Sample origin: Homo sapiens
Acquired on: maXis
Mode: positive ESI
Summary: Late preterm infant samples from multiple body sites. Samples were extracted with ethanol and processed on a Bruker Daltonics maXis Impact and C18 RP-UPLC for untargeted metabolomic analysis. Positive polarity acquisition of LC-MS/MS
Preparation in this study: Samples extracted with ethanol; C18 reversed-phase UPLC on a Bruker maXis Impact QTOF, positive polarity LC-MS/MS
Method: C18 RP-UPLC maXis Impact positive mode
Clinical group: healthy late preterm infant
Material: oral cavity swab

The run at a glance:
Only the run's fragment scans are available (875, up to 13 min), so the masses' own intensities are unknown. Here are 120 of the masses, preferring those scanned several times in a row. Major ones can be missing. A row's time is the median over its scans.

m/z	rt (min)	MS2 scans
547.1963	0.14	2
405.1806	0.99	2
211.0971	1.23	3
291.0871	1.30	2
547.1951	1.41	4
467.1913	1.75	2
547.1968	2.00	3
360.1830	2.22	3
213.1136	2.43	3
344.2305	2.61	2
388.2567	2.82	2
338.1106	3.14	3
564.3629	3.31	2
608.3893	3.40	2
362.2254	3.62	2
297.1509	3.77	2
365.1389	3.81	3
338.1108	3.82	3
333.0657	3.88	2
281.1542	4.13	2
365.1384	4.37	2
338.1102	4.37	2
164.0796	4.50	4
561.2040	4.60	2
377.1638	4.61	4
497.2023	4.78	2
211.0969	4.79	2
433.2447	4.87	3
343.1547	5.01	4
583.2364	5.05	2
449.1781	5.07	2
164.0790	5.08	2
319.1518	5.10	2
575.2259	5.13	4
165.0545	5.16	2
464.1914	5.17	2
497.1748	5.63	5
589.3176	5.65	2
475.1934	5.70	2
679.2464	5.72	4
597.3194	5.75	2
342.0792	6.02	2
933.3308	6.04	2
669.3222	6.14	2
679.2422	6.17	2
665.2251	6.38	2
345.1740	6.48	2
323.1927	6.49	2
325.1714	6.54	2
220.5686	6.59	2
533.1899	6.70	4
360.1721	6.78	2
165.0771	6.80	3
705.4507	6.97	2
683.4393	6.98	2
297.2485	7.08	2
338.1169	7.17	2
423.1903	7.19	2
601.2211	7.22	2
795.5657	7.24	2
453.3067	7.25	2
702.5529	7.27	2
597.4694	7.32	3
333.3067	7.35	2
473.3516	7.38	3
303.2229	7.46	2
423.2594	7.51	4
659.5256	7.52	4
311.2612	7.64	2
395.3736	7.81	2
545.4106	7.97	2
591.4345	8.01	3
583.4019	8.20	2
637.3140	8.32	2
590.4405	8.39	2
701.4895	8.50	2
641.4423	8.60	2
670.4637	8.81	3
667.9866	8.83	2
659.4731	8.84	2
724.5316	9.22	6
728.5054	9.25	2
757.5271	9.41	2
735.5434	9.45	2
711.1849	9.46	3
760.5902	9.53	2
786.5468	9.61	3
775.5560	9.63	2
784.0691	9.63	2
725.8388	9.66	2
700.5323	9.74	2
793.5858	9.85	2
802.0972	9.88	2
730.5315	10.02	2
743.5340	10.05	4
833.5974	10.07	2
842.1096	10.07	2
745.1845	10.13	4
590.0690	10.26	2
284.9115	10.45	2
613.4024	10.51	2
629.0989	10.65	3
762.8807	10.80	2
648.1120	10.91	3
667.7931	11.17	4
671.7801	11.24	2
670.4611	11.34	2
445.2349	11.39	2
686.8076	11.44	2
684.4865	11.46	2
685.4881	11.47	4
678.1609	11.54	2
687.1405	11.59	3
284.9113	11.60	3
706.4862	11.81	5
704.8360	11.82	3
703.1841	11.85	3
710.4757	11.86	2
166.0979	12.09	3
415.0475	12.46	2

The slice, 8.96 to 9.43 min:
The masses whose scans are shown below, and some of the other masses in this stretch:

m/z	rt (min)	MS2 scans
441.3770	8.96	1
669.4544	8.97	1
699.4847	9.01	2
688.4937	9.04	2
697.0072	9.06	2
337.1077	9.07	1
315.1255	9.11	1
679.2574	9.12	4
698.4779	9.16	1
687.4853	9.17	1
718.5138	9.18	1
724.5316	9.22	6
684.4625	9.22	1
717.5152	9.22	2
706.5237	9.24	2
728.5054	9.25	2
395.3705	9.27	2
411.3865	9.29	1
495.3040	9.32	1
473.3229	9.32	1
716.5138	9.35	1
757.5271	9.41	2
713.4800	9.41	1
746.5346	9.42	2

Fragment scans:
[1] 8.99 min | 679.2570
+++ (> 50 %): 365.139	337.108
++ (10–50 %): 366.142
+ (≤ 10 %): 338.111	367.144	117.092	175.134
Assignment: Candidate ion formulas, none certain: C31H44NaO15+ 0.14. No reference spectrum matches.

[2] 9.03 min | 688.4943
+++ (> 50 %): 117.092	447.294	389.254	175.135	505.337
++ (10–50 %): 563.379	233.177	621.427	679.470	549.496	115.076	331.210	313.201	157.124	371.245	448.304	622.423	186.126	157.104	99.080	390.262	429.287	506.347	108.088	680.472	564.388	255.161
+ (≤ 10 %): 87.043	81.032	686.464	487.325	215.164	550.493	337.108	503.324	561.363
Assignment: Ion formula probably C37H70NO10+.
Assigned peaks: m/z 81.032 C5H5O+ | m/z 87.043 C4H7O2+ | m/z 99.080 C6H11O+ | m/z 115.076 C6H11O2+ | m/z 117.092 C6H13O2+ | m/z 157.124 C9H17O2+ | m/z 175.135 C9H19O3+ | m/z 215.164 C12H23O3+ | m/z 233.177 C12H25O4+ | m/z 255.161 C14H23O4+ | m/z 313.201 C17H29O5+ | m/z 371.245 C20H35O6+ | m/z 389.254 C20H37O7+ | m/z 429.287 C23H41O7+ | m/z 447.294 C23H43O8+ | m/z 487.325 C26H47O8+ | m/z 503.324 C26H47O9+ | m/z 505.337 C26H49O9+ | m/z 549.496 C35H65O4+ | m/z 561.363 C29H53O10+ | m/z 563.379 C29H55O10+

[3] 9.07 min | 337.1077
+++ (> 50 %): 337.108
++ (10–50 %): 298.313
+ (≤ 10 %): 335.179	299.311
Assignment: Ion formula probably C18H18NaO5+. A better scan would help confirm this.

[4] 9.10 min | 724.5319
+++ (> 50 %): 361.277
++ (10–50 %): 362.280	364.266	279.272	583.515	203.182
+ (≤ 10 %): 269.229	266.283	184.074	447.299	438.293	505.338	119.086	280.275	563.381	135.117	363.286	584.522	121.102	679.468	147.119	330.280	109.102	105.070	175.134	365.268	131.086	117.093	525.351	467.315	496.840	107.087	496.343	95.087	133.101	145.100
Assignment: The ion is C41H75NO7P+. Confidence 0.98. Class: Glycerophospholipids. A better scan would help confirm this.
Assigned peaks: m/z 105.070 C8H9+ | m/z 109.102 C8H13+ | m/z 117.093 C6H13O2+ | m/z 119.086 C9H11+ | m/z 121.102 C9H13+ | m/z 131.086 C10H11+ | m/z 135.117 C10H15+ | m/z 147.119 C11H15+ | m/z 175.134 C9H19O3+ | m/z 184.074 C5H15NO4P+ | m/z 203.182 C15H23+ | m/z 266.283 C18H36N+ | m/z 269.229 C20H29+ | m/z 279.272 C19H35O+ | m/z 330.280 C22H36NO+ | m/z 361.277 C23H37O3+ | m/z 583.515 C39H67O3+ | m/z 679.468 C39H68O7P+ (C2H7N lost)

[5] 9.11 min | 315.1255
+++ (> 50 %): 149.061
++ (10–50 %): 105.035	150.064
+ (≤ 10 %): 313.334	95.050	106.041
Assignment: [M+H]+ of C18H18O5; probably Diethylene glycol dibenzoate, O=C(OCCOCCOC(=O)c1ccccc1)c1ccccc1 or a near isomer. Confidence 0.89.
Possible structures for C18H18O5 [M+H]+ (probability): Diethylene glycol dibenzoate, O=C(OCCOCCOC(=O)c1ccccc1)c1ccccc1 0.45 | not listed 0.55
Assigned peaks: m/z 105.035 C7H5O+ | m/z 149.061 C9H9O2+

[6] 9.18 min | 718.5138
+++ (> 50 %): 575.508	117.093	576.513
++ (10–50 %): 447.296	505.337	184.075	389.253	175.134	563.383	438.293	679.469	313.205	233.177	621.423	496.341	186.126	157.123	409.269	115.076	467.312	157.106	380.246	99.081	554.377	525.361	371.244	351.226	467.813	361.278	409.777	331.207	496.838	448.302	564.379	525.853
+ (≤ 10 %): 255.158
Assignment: Candidate ion formulas, none certain: C38H72NO11+ 0.12. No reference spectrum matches.

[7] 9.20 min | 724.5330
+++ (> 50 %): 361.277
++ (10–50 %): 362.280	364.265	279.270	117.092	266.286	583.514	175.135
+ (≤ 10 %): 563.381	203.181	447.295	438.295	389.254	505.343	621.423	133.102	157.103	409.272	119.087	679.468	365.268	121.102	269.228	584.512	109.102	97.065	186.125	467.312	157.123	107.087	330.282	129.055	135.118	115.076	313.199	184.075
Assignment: Tentatively the lipid PE O-36:5 (C41H74NO7P, [M+H]+). Confidence 0.52.
Assigned peaks: m/z 97.065 C6H9O+ | m/z 107.087 C8H11+ | m/z 109.102 C8H13+ | m/z 117.092 C6H13O2+ | m/z 119.087 C9H11+ | m/z 121.102 C9H13+ | m/z 129.055 C6H9O3+ | m/z 133.102 C10H13+ | m/z 157.103 C12H13+ | m/z 157.123 C9H17O2+ | m/z 175.135 C9H19O3+ | m/z 203.181 C15H23+ | m/z 266.286 C18H36N+ | m/z 269.228 C20H29+ | m/z 279.270 C19H35O+ | m/z 330.282 C22H36NO+ | m/z 361.277 C23H37O3+ | m/z 409.272 C20H42O6P+ | m/z 438.295 C21H45NO6P+ | m/z 467.312 C23H48O7P+ | m/z 583.514 C39H67O3+ | m/z 679.468 C39H68O7P+ (C2H7N lost)

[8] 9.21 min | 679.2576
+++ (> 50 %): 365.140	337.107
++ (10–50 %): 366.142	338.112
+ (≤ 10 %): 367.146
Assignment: Candidate ion formulas, none certain: C33H43O15+ 0.33; C31H44NaO15+ 0.10. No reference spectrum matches.

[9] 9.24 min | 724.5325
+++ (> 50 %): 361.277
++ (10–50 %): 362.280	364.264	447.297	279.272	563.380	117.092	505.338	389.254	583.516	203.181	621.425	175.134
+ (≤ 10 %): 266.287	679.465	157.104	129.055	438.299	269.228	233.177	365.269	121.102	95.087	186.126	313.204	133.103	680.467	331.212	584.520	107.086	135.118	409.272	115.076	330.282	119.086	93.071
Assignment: C41H75NO7P+; most likely C41H74NO7P as [M+H]+. No structure assigned. Confidence 0.91. Class: Glycerophospholipids.
Assigned peaks: m/z 95.087 C7H11+ | m/z 107.086 C8H11+ | m/z 115.076 C6H11O2+ | m/z 117.092 C6H13O2+ | m/z 119.086 C9H11+ | m/z 121.102 C9H13+ | m/z 129.055 C6H9O3+ | m/z 133.103 C10H13+ | m/z 135.118 C10H15+ | m/z 175.134 C9H19O3+ | m/z 203.181 C15H23+ | m/z 233.177 C12H25O4+ | m/z 266.287 C18H36N+ | m/z 269.228 C20H29+ | m/z 279.272 C19H35O+ | m/z 330.282 C22H36NO+ | m/z 361.277 C23H37O3+ | m/z 409.272 C20H42O6P+ | m/z 438.299 C21H45NO6P+ | m/z 583.516 C39H67O3+ | m/z 621.425 C36H62O6P+ | m/z 679.465 C39H68O7P+ (C2H7N lost) | m/z 680.467 C38H67NO7P+ (C3H8 lost)

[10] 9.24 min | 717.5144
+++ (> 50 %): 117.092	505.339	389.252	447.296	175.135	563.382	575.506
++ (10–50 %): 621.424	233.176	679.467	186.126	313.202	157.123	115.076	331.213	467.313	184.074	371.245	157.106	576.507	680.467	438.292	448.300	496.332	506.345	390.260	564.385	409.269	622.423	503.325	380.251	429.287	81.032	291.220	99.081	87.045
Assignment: Fragments with one fitting formula: 87.045 C4H7O2+. No formula scored well. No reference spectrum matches.

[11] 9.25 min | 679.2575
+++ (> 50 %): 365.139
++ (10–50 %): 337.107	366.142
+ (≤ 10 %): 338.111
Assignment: Candidate ion formulas, none certain: C33H43O15+ 0.29; C31H44NaO15+ 0.10. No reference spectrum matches.

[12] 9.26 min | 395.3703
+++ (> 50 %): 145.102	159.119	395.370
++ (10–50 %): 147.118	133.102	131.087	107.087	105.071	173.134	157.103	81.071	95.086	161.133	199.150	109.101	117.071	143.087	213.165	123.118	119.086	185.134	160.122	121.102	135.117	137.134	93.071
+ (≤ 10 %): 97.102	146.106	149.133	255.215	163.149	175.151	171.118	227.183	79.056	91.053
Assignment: C29H47+; most likely C29H50O2 as [M+H-2H2O]+. No structure assigned. Confidence 0.90. Class: Steroids and steroid derivatives.
Assigned peaks: m/z 79.056 C6H7+ | m/z 81.071 C6H9+ | m/z 91.053 C7H7+ | m/z 93.071 C7H9+ | m/z 95.086 C7H11+ | m/z 97.102 C7H13+ | m/z 105.071 C8H9+ | m/z 107.087 C8H11+ | m/z 109.101 C8H13+ | m/z 117.071 C9H9+ | m/z 119.086 C9H11+ | m/z 121.102 C9H13+ | m/z 123.118 C9H15+ | m/z 131.087 C10H11+ | m/z 133.102 C10H13+ | m/z 135.117 C10H15+ | m/z 137.134 C10H17+ | m/z 143.087 C11H11+ | m/z 145.102 C11H13+ | m/z 147.118 C11H15+ | m/z 149.133 C11H17+ | m/z 157.103 C12H13+ | m/z 159.119 C12H15+ | m/z 161.133 C12H17+ | m/z 163.149 C12H19+ | m/z 171.118 C13H15+ | m/z 173.134 C13H17+ | m/z 175.151 C13H19+ | m/z 185.134 C14H17+ | m/z 199.150 C15H19+ | m/z 213.165 C16H21+ | m/z 227.183 C17H23+ | m/z 255.215 C19H27+ | m/z 395.370 C29H47+ precursor

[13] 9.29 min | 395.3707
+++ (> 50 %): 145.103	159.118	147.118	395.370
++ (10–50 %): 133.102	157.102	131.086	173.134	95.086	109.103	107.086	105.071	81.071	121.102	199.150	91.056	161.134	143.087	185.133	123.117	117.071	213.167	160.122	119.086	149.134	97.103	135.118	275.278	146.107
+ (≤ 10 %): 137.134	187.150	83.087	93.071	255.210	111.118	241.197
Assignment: C29H47+; most likely C29H50O2 as [M+H-2H2O]+. No structure assigned. Confidence 0.90. Class: Steroids and steroid derivatives.
Assigned peaks: m/z 81.071 C6H9+ | m/z 83.087 C6H11+ | m/z 91.056 C7H7+ | m/z 93.071 C7H9+ | m/z 95.086 C7H11+ | m/z 97.103 C7H13+ | m/z 105.071 C8H9+ | m/z 107.086 C8H11+ | m/z 109.103 C8H13+ | m/z 111.118 C8H15+ | m/z 117.071 C9H9+ | m/z 119.086 C9H11+ | m/z 121.102 C9H13+ | m/z 123.117 C9H15+ | m/z 131.086 C10H11+ | m/z 133.102 C10H13+ | m/z 135.118 C10H15+ | m/z 137.134 C10H17+ | m/z 143.087 C11H11+ | m/z 145.103 C11H13+ | m/z 147.118 C11H15+ | m/z 149.134 C11H17+ | m/z 157.102 C12H13+ | m/z 159.118 C12H15+ | m/z 161.134 C12H17+ | m/z 173.134 C13H17+ | m/z 185.133 C14H17+ | m/z 187.150 C14H19+ | m/z 199.150 C15H19+ | m/z 241.197 C18H25+ | m/z 255.210 C19H27+ | m/z 275.278 C20H35+ | m/z 395.370 C29H47+ precursor

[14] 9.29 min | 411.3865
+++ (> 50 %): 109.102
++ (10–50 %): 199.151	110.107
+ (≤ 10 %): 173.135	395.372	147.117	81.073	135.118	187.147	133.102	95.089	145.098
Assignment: C26H51O3+; most likely C26H50O3 as [M+H]+. No structure assigned. A better scan would help confirm this. Confidence 0.85.
Assigned peaks: m/z 109.102 C8H13+ | m/z 133.102 C10H13+ | m/z 135.118 C10H15+ | m/z 147.117 C11H15+ | m/z 173.135 C13H17+ | m/z 187.147 C14H19+

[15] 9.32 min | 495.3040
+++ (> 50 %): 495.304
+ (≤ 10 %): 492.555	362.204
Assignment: The ion is C29H45NaO3P+. This ion alone may not settle the call.

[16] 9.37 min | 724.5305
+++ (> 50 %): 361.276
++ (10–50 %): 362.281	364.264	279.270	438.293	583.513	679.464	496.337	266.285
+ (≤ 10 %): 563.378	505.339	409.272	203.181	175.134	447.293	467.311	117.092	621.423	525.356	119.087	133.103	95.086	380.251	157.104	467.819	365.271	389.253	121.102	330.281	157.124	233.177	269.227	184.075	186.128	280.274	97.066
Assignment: Tentatively the lipid PE O-36:5 (C41H74NO7P, [M+H]+). Confidence 0.52.
Assigned peaks: m/z 95.086 C7H11+ | m/z 97.066 C6H9O+ | m/z 117.092 C6H13O2+ | m/z 119.087 C9H11+ | m/z 121.102 C9H13+ | m/z 133.103 C10H13+ | m/z 157.124 C9H17O2+ | m/z 175.134 C9H19O3+ | m/z 186.128 C13H16N+ | m/z 203.181 C15H23+ | m/z 233.177 C12H25O4+ | m/z 266.285 C18H36N+ | m/z 269.227 C20H29+ | m/z 279.270 C19H35O+ | m/z 330.281 C22H36NO+ | m/z 361.276 C23H37O3+ | m/z 365.271 C22H37O4+ | m/z 409.272 C20H42O6P+ | m/z 447.293 C23H44O6P+ | m/z 467.311 C23H48O7P+ | m/z 496.337 C24H51NO7P+ | m/z 583.513 C39H67O3+

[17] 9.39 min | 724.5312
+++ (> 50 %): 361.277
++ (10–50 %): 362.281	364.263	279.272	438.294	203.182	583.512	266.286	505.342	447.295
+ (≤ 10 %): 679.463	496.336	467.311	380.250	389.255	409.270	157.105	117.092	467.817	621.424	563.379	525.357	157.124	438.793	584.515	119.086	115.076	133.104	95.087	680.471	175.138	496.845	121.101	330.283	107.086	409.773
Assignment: C41H75NO7P+; most likely C41H74NO7P as [M+H]+. No structure assigned. Confidence 0.91. Class: Glycerophospholipids.
Assigned peaks: m/z 95.087 C7H11+ | m/z 107.086 C8H11+ | m/z 115.076 C6H11O2+ | m/z 117.092 C6H13O2+ | m/z 119.086 C9H11+ | m/z 121.101 C9H13+ | m/z 157.124 C9H17O2+ | m/z 203.182 C15H23+ | m/z 266.286 C18H36N+ | m/z 279.272 C19H35O+ | m/z 330.283 C22H36NO+ | m/z 361.277 C23H37O3+ | m/z 409.270 C20H42O6P+ | m/z 467.311 C23H48O7P+ | m/z 496.336 C24H51NO7P+ | m/z 583.512 C39H67O3+ | m/z 621.424 C36H62O6P+ | m/z 680.471 C38H67NO7P+ (C3H8 lost)

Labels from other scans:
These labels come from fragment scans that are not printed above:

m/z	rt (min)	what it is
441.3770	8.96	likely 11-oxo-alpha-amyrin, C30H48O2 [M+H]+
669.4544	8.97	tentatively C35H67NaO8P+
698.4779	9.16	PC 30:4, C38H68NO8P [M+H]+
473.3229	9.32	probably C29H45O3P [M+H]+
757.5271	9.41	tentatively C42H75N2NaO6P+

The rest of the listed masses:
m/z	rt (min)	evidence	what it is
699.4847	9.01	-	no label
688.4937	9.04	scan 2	tentatively C37H70NO10+
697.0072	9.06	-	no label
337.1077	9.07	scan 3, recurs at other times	tentatively C18H18NaO5+ (perhaps background, or a peak's tail)
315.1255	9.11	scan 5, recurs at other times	likely Diethylene glycol dibenzoate or an isomer, C18H18O5 [M+H]+, usually a lab contaminant (perhaps background, or a peak's tail)
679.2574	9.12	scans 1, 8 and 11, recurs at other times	no label (perhaps background, or a peak's tail)
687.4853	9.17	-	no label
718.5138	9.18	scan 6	no label
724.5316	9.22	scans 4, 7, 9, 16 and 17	tentatively PE O-36:5, C41H74NO7P [M+H]+
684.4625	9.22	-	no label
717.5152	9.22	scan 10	no label
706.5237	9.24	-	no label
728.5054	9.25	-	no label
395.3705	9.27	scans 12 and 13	probably C29H50O2 [M+H-2H2O]+
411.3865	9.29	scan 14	probably C26H50O3 [M+H]+
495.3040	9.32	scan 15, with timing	probably [M+Na]+ of the molecule that gives 473.3229 (C29H45O3P)
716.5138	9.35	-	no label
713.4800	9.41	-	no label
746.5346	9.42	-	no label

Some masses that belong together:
- At 9.32 min, 2 masses probably come from one molecule, C29H45O3P: 473.3229 [M+H]+ and 495.3040 [M+Na]+.